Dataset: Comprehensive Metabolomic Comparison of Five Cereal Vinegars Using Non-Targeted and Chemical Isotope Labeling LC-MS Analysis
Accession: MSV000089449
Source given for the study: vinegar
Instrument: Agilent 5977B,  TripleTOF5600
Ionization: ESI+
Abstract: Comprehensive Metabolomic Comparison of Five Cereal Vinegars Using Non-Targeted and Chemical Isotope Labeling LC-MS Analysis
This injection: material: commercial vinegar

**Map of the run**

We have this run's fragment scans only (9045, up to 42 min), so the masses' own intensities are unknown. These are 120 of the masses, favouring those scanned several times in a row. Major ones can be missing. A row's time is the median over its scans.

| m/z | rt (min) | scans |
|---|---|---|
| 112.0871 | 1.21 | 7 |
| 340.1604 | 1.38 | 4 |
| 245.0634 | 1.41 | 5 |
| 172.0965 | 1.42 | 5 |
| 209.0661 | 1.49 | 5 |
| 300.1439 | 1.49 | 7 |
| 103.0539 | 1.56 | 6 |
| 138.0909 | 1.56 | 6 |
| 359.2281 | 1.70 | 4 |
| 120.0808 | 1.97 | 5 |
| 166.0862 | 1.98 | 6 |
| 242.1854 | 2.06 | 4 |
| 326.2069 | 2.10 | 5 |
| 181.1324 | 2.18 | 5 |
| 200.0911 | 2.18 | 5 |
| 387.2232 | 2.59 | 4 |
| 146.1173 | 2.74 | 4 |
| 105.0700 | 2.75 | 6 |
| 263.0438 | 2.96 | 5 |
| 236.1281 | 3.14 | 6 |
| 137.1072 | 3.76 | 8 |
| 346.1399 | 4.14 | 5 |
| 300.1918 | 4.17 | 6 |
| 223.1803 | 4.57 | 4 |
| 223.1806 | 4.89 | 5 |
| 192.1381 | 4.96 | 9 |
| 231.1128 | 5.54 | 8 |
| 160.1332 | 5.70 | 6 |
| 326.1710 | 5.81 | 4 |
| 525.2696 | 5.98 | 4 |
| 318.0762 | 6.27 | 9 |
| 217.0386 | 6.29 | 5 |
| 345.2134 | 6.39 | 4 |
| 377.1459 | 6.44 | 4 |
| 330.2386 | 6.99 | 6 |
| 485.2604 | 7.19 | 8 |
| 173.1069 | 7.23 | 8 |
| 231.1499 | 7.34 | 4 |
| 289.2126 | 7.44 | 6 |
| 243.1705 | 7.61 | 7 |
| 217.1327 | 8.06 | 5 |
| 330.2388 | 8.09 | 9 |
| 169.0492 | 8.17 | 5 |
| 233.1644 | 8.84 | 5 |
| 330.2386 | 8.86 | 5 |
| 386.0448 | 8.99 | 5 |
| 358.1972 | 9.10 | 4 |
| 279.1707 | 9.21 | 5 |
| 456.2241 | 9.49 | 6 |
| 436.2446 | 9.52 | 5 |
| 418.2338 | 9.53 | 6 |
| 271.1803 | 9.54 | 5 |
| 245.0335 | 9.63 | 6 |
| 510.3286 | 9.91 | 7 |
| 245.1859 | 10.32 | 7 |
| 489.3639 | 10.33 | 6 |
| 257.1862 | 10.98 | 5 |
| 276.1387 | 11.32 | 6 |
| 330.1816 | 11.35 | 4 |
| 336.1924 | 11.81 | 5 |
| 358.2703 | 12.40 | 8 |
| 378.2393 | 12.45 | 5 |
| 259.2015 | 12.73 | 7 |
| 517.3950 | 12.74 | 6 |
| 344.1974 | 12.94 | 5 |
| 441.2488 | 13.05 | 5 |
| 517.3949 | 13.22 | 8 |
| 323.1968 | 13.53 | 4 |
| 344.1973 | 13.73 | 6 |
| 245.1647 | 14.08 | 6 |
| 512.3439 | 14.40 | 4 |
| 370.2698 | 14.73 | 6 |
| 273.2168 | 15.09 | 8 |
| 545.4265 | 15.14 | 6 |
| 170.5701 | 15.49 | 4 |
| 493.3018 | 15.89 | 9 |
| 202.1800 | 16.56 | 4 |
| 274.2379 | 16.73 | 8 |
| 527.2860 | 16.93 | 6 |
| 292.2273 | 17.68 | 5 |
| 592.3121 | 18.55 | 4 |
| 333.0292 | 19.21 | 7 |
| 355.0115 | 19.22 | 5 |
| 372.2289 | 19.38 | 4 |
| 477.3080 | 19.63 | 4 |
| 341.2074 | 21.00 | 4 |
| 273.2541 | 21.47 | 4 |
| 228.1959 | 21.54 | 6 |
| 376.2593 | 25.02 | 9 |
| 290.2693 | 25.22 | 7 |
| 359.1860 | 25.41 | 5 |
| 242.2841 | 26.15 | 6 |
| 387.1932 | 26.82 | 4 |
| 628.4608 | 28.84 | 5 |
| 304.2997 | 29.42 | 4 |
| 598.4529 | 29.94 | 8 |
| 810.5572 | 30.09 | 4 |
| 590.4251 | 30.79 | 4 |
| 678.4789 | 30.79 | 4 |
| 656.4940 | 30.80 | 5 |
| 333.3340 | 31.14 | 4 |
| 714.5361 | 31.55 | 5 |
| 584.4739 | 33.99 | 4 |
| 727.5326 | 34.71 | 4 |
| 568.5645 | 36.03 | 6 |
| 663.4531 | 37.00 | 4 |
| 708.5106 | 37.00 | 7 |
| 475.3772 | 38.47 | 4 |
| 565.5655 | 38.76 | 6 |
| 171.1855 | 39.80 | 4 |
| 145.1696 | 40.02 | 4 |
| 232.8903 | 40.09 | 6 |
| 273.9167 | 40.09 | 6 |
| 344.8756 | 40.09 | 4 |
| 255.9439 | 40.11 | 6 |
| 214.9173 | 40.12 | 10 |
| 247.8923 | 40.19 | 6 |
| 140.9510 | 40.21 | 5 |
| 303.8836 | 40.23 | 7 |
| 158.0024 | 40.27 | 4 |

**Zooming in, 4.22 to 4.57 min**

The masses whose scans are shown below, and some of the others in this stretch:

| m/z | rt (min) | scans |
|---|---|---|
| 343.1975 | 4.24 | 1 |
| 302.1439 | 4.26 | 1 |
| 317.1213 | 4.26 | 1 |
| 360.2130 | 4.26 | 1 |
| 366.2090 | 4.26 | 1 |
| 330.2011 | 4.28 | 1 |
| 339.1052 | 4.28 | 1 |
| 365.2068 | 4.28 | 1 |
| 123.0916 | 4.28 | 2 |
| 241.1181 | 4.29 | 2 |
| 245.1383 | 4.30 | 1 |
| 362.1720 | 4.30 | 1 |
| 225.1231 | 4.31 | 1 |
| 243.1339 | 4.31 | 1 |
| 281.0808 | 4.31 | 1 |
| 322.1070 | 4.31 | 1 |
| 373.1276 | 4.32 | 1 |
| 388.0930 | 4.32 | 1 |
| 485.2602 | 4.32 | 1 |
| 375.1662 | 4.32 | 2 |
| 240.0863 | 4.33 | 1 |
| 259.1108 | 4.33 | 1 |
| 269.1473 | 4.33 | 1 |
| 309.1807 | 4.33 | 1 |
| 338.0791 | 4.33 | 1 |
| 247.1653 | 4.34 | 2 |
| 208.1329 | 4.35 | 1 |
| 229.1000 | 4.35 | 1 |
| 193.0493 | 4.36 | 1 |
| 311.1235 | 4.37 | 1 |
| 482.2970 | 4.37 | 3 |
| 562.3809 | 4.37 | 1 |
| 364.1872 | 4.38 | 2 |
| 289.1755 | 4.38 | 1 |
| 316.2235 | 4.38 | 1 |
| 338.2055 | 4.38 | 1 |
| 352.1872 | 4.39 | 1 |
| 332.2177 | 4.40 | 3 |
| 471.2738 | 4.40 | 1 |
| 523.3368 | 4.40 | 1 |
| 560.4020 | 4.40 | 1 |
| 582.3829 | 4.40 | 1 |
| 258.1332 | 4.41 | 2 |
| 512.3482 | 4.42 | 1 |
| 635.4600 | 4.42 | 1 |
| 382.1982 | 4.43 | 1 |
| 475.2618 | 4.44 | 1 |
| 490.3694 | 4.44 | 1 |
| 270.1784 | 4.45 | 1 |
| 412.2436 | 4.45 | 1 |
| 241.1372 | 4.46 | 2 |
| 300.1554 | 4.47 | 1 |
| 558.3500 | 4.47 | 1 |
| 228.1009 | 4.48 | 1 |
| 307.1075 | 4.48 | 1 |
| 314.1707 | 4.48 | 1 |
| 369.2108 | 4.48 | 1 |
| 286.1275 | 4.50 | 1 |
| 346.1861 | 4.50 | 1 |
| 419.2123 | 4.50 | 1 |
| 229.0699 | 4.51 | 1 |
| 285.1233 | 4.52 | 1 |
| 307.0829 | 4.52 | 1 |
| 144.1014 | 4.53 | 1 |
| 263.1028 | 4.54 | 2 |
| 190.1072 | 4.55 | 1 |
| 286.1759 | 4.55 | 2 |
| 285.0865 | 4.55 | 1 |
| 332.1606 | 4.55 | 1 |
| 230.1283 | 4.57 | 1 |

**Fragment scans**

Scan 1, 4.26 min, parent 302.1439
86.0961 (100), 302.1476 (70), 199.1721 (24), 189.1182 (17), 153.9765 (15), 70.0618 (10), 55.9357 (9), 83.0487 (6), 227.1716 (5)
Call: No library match. Candidate ion formulas, none certain: C10H24NO9+, score 0.34. Small ions: 86.0961 C5H12N+.

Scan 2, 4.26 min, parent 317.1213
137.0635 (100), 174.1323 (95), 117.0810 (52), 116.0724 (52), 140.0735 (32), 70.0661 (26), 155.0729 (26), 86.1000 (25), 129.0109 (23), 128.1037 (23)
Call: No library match. No formula scored well. Small ions: 70.0661 C4H8N+.

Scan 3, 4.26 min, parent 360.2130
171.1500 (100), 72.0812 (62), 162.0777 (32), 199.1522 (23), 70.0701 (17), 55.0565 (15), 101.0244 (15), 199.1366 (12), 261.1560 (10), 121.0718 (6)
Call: C16H30N3O6+; most likely C16H29N3O6 as [M+H]+. No structure assigned. A better scan would help confirm this. Estimated probability 0.71.
Ranked candidates for C16H29N3O6 [M+H]+:
  Ile-Ile-Asp, CCC(C)C(N)C(=O)NC(C(=O)NC(CC(=O)O)C(=O)O)C(C)CC 0.07
  Ile-Leu-Asp, CCC(C)C(N)C(=O)NC(CC(C)C)C(=O)NC(CC(=O)O)C(=O)O 0.05
  Leu-Ile-Asp, CCC(C)C(NC(=O)C(N)CC(C)C)C(=O)NC(CC(=O)O)C(=O)O 0.05
  Leu-Leu-Asp, CC(C)CC(N)C(=O)NC(CC(C)C)C(=O)NC(CC(=O)O)C(=O)O 0.04
  other 0.79

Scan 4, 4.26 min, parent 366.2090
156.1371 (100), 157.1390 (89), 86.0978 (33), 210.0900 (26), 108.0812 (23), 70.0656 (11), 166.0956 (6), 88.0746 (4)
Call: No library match. No formula scored well. Small ions: 108.0812 C7H10N+, 70.0656 C4H8N+.

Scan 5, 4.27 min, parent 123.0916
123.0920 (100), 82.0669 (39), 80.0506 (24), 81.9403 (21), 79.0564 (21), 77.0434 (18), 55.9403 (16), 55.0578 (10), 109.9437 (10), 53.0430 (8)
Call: Ion formula C7H11N2+; adduct and structure open.

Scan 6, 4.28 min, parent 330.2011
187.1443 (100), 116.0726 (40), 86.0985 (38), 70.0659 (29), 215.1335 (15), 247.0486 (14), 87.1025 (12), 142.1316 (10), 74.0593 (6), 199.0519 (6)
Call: Ion formula probably C15H28N3O5+. This spectrum alone may not be enough to confirm it. Estimated probability 0.72.

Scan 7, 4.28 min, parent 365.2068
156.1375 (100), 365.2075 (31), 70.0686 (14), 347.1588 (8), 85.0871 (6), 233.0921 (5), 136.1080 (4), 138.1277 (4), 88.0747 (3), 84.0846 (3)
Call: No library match. Candidate ion formulas, none certain: C19H29N2O5+, score 0.14.

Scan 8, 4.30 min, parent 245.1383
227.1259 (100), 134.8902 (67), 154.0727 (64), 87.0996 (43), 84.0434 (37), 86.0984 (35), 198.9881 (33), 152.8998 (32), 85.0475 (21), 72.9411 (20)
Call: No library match. No formula scored well.

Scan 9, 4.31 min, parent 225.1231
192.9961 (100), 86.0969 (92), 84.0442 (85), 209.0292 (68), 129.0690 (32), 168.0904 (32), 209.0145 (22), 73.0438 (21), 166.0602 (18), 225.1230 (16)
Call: Fragments: 129.0690 C10H9+, 86.0969 C5H12N+, 84.0442 C4H6NO+. Ion formula probably C11H17N2O3+. Some main peaks are unassigned, so the spectrum may be mixed.

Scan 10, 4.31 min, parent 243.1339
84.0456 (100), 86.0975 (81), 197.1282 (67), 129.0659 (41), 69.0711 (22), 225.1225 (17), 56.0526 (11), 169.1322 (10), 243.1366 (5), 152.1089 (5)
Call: Fragment formulas: 197.1282 C10H17N2O2+, 86.0975 C5H12N+, 84.0456 C4H6NO+. Ion formula C11H19N2O4+; adduct and structure open. Estimated probability 1.00. Likely class: Carboxylic acids and derivatives.

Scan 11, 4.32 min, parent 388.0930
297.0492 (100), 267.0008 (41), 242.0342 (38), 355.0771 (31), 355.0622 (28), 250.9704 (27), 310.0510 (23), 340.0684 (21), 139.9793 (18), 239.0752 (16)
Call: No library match. Candidate ion formulas, none certain: C16H17F3N3O3S+, score 0.74. The first would be C16H16F3N3O3S as [M+H]+. Assuming C16H17F3N3O3S+: fragments: 310.0510 C15H11F3NOS+, 239.0752 C12H15O3S+.

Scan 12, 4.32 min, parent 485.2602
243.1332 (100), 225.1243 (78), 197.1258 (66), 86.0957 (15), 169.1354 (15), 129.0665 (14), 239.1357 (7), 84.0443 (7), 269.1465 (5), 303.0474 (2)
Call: Peaks explained: 243.1332 C11H19N2O4+, 225.1243 C11H17N2O3+, 197.1258 C5H17N4O4+. Ion formula C22H37N4O8+; adduct and structure open. Estimated probability 0.95.

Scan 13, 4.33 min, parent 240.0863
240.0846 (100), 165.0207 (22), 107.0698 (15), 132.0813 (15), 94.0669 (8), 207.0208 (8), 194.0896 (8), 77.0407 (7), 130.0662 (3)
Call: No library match. Candidate ion formulas, none certain: C11H14NO5+, score 0.75. The first would be C11H13NO5 as [M+H]+. Assuming C11H14NO5+: fragments: 132.0813 C9H10N+, 130.0662 C9H8N+.

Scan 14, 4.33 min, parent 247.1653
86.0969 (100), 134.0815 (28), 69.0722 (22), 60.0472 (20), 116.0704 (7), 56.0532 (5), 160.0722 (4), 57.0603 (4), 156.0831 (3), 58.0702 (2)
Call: C11H23N2O4+; most likely C11H22N2O4 as [M+H]+. No structure assigned. Estimated probability 0.84. Likely class: Carboxylic acids and derivatives. A better scan would help confirm this.

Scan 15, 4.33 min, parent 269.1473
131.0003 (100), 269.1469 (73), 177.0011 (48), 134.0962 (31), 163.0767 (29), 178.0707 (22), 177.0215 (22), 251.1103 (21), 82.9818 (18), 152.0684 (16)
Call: Ion formula probably C11H22N2NaO4+. Another ion of the same compound would help confirm this. Some main peaks are unassigned, so the spectrum may be mixed.

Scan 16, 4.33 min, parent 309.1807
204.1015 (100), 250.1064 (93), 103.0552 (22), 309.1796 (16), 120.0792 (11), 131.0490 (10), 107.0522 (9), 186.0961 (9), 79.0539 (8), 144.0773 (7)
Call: Fragment formulas: 250.1064 C13H16NO4+, 204.1015 C12H14NO2+. C16H25N2O4+; most likely C16H25N2O4 as [M]+. No structure assigned. Estimated probability 0.93.
Ranked candidates for C16H25N2O4 [M]+:
  C[N+](C)(C)CC(O)CC(=O)NC(Cc1ccccc1)C(=O)O (in silico) 0.21
  other 0.79

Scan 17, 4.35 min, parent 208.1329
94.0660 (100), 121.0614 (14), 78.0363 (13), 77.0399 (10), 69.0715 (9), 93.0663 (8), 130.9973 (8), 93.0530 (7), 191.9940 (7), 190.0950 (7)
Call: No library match. No formula scored well. Small ions: 94.0660 C6H8N+.

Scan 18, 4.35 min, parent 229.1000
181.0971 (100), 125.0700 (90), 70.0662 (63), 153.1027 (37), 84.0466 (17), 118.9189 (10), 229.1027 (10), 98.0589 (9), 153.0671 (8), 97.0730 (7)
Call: Ion formula probably C10H17N2O2S+. This spectrum alone may not be enough to confirm it. Estimated probability 0.78.
Ranked candidates for C10H16N2O2S [M+H]+:
  cyclo(methionylpropyl), CSCCC1NC(=O)C2CCCN2C1=O 0.35
  other 0.65

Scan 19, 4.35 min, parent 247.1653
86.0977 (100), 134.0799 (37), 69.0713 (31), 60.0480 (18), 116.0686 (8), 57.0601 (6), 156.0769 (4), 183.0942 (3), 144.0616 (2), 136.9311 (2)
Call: C11H23N2O4+; most likely C11H22N2O4 as [M+H]+. No structure assigned. Estimated probability 0.84. Likely class: Carboxylic acids and derivatives. A better scan would help confirm this.

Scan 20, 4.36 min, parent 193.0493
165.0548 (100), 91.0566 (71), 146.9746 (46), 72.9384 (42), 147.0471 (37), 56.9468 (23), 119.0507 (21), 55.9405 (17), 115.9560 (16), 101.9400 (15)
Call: Ion formula C10H9O4+; adduct and structure open. Some main peaks are unassigned, so the spectrum may be mixed.

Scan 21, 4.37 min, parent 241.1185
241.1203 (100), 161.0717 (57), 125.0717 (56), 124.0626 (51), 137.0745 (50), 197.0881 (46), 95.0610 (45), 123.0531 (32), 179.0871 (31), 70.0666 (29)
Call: Peaks explained: 161.0717 C9H9N2O+, 125.0717 C6H9N2O+. Ion formula probably C11H17N2O4+.

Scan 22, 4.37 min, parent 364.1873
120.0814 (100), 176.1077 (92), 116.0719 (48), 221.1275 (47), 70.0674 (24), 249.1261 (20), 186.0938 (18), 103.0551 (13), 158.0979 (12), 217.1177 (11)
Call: Assigned product ions: 221.1275 C12H17N2O2+, 176.1077 C11H14NO+, 120.0814 C8H10N+, 116.0719 C5H10NO2+. [M+H]+ of C18H25N3O5; a weak lead is Phe-Thr-Pro, CC(O)C(NC(=O)C(N)Cc1ccccc1)C(=O)N1CCCC1C(=O)O or something close to it. Estimated probability 0.52. Likely class: Carboxylic acids and derivatives.

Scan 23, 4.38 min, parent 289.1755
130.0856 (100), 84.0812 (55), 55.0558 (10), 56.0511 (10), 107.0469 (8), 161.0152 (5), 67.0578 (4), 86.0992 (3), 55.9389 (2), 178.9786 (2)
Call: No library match. Candidate ion formulas, none certain: C13H25N2O5+, score 0.21. Small ions: 84.0812 C5H10N+.

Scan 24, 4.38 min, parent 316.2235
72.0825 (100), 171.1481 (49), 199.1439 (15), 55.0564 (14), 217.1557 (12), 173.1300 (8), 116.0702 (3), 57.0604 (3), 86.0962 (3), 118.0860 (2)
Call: Ion formula C15H30N3O4+; adduct and structure open. Another ion of the same compound would help confirm this. Some main peaks are unassigned, so the spectrum may be mixed.

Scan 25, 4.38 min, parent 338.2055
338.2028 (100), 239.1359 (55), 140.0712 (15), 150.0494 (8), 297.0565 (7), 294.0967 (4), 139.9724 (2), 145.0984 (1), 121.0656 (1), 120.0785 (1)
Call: Peaks explained: 239.1359 C10H20N2NaO3+, 140.0712 C7H10NO2+. C15H29N3NaO4+; most likely C15H29N3O4 as [M+Na]+. No structure assigned. Estimated probability 0.94.
Ranked candidates for C15H29N3O4 [M+Na]+:
  CC(C)C(N)C(=O)NC(C(=O)NC(C(=O)O)C(C)C)C(C)C 0.35
  other 0.65

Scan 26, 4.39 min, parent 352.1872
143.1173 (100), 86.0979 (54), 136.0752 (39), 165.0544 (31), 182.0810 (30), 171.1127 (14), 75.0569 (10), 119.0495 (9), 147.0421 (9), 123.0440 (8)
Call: Assigned ions: 182.0810 C9H12NO3+, 165.0544 C9H9O3+, 143.1173 C7H15N2O+, 136.0752 C8H10NO+. C17H26N3O5+; most likely C17H25N3O5 as [M+H]+. No structure assigned. Estimated probability 0.98.
Ranked candidates for C17H25N3O5 [M+H]+:
  Gly-Leu-Tyr, CC(C)CC(NC(=O)CN)C(=O)NC(Cc1ccc(O)cc1)C(=O)O 0.20
  Gly-Ile-Tyr, CCC(C)C(NC(=O)CN)C(=O)NC(Cc1ccc(O)cc1)C(=O)O 0.12
  other 0.68

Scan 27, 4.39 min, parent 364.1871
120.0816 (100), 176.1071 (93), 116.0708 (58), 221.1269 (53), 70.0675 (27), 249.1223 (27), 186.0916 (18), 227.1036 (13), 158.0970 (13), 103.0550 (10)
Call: Peaks explained: 249.1223 C13H17N2O3+, 176.1071 C11H14NO+, 120.0816 C8H10N+, 116.0708 C5H10NO2+. [M+H]+ of C18H25N3O5; a weak lead is Phe-Thr-Pro, CC(O)C(NC(=O)C(N)Cc1ccccc1)C(=O)N1CCCC1C(=O)O or something close to it. Estimated probability 0.52. Likely class: Carboxylic acids and derivatives.

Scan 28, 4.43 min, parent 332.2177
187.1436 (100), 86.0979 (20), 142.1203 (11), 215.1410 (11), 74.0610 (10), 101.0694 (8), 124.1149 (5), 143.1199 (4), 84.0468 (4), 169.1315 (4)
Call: Ion formula probably C15H30N3O5+. This spectrum alone may not be enough to confirm it. Estimated probability 0.61.

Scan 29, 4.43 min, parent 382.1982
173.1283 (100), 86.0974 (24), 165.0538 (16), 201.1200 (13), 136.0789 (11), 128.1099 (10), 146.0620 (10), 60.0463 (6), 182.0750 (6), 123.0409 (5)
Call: Ion formula probably C18H28N3O6+. A better scan would help confirm this. Estimated probability 0.55.
Ranked candidates for C18H27N3O6 [M+H]+:
  Ile-Ser-Tyr, CCC(C)C(N)C(=O)NC(CO)C(=O)NC(Cc1ccc(O)cc1)C(=O)O 0.24
  other 0.76

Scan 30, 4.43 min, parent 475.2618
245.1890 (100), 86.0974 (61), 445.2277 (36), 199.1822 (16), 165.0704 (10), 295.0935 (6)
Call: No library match. Candidate ion formulas, none certain: C26H39N2O4S+, score 0.19. Small ions: 86.0974 C5H12N+.

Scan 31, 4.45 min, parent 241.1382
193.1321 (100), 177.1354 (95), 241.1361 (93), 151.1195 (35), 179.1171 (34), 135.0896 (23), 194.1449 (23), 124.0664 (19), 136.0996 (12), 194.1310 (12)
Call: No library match. No formula scored well.

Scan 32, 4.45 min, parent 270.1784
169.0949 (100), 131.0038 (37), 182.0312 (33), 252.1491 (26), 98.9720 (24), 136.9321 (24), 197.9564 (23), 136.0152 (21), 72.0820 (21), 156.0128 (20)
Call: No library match. No formula scored well. Small ions: 72.0820 C4H10N+.

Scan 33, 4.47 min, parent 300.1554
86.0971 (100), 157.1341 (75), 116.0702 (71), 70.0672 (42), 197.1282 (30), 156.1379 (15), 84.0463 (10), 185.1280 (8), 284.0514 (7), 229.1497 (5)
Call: C13H22N3O5+; most likely C13H21N3O5 as [M+H]+. No structure assigned. A better scan would help confirm this. Estimated probability 0.74.

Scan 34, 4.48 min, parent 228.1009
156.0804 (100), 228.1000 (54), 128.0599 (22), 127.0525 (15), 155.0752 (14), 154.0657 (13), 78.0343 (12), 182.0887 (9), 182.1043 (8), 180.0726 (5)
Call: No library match. Candidate ion formulas, none certain: C14H14NO2+, score 0.58. Assuming C14H14NO2+: fragment formulas: 156.0804 C11H10N+, 154.0657 C11H8N+, 78.0343 C5H4N+.

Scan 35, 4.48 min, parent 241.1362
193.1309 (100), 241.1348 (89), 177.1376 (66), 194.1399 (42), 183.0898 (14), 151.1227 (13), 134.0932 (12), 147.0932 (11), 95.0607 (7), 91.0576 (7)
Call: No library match. No formula scored well. Small ions: 151.1227 C9H15N2+, 95.0607 C5H7N2+.

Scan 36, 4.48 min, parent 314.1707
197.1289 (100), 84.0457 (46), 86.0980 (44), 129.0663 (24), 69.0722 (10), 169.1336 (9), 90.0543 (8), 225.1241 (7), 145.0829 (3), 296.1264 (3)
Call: Assigned product ions: 197.1289 C10H17N2O2+, 84.0457 C4H6NO+. Ion formula C14H24N3O5+; adduct and structure open. Estimated probability 1.00.

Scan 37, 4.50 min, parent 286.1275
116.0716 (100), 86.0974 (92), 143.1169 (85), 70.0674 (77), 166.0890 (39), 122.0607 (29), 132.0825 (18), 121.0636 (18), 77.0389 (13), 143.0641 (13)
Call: Ion formula probably C16H17N2O3+. The selected precursor is its M+1 isotope peak.

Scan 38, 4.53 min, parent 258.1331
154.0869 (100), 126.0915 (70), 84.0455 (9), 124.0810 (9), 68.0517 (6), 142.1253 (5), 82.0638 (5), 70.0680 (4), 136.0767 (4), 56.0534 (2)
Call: Assigned ions: 154.0869 C8H12NO2+, 126.0915 C7H12NO+, 84.0455 C4H6NO+. Ion formula probably C12H20NO5+. Estimated probability 0.71.

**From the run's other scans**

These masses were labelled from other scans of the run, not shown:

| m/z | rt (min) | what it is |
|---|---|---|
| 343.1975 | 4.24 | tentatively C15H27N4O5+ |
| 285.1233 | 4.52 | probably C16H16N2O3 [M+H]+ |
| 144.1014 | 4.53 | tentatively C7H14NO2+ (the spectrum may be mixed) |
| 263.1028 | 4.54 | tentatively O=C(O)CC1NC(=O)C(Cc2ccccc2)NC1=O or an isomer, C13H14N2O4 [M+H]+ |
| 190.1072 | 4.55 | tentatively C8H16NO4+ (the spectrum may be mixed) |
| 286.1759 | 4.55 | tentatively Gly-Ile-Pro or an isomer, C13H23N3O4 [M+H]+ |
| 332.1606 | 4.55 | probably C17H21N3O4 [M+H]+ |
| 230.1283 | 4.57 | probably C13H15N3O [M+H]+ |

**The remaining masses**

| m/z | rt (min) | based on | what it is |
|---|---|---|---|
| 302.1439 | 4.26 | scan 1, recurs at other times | unassigned (perhaps background, or a peak's tail) |
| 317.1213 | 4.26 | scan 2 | unassigned |
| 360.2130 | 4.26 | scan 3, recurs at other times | probably C16H29N3O6 [M+H]+ (perhaps background, or a peak's tail) |
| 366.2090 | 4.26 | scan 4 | unassigned |
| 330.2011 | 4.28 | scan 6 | tentatively C15H28N3O5+ |
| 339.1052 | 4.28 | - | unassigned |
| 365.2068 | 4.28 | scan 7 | unassigned |
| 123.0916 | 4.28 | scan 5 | probably C7H11N2+ |
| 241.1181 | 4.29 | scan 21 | tentatively C11H17N2O4+ |
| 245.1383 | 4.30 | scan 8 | unassigned |
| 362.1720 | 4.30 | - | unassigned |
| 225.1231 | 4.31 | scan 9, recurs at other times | tentatively C11H17N2O3+ (the spectrum may be mixed) (perhaps background, or a peak's tail) |
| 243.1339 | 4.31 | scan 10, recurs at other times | C11H19N2O4+ (perhaps background, or a peak's tail) |
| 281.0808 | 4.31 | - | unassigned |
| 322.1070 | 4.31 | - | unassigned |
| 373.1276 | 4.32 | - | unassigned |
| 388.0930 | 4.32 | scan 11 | unassigned |
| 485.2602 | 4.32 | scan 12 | C22H37N4O8+ |
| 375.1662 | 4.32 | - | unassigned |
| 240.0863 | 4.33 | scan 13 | unassigned |
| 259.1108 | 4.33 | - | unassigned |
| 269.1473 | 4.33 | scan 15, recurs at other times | tentatively C11H22N2NaO4+ (the spectrum may be mixed) (perhaps background, or a peak's tail) |
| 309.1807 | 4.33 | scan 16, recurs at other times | probably C16H25N2O4 [M]+ (perhaps background, or a peak's tail) |
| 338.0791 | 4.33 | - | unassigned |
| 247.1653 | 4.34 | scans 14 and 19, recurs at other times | probably C11H22N2O4 [M+H]+ (perhaps background, or a peak's tail) |
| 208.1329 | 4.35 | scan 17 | unassigned |
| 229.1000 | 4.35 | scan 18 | tentatively C10H17N2O2S+ |
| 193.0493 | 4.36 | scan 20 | probably C10H9O4+ (the spectrum may be mixed) |
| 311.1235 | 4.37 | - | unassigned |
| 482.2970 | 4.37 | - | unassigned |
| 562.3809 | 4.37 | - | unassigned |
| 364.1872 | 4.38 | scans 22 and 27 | tentatively Phe-Thr-Pro or an isomer, C18H25N3O5 [M+H]+ |
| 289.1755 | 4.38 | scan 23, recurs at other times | unassigned (perhaps background, or a peak's tail) |
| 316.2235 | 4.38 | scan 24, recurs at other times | probably C15H30N3O4+ (the spectrum may be mixed) (perhaps background, or a peak's tail) |
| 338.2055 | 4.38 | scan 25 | probably C15H29N3O4 [M+Na]+ |
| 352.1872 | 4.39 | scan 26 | probably C17H25N3O5 [M+H]+ |
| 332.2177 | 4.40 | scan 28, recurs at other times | tentatively C15H30N3O5+ (perhaps background, or a peak's tail) |
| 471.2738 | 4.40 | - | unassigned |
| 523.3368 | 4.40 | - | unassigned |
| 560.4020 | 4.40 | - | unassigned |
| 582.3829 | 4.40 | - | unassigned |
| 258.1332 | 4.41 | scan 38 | tentatively C12H20NO5+ |
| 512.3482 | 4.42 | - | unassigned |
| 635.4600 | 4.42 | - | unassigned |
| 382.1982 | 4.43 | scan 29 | tentatively C18H28N3O6+ |
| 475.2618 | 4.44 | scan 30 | unassigned |
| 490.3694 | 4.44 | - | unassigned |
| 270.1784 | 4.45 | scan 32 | unassigned |
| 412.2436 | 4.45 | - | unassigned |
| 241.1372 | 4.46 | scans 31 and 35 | unassigned |
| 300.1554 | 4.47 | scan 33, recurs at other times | probably C13H21N3O5 [M+H]+ (perhaps background, or a peak's tail) |
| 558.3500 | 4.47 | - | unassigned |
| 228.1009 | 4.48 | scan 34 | unassigned |
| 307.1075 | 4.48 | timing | probably [M+Na]+ of the molecule that gives 285.1233 (C16H16N2O3) |
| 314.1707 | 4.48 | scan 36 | C14H24N3O5+ |
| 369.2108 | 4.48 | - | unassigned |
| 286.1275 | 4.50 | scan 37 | perhaps an isotope peak of C16H17N2O3+ |
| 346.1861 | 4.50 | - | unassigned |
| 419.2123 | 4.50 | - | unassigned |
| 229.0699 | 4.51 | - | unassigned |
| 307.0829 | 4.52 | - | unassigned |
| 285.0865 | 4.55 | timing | probably [M+Na]+ of the molecule that gives 263.1028 (tentatively O=C(O)CC1NC(=O)C(Cc2ccccc2)NC1=O or an isomer) |

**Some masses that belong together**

- At 4.52 min, 2 masses probably come from one molecule, C16H16N2O3: 285.1233 [M+H]+ and 307.1075 [M+Na]+.
- At 4.54 min, 2 masses probably come from one molecule, tentatively O=C(O)CC1NC(=O)C(Cc2ccccc2)NC1=O or an isomer (C13H14N2O4): 263.1028 [M+H]+ and 285.0865 [M+Na]+.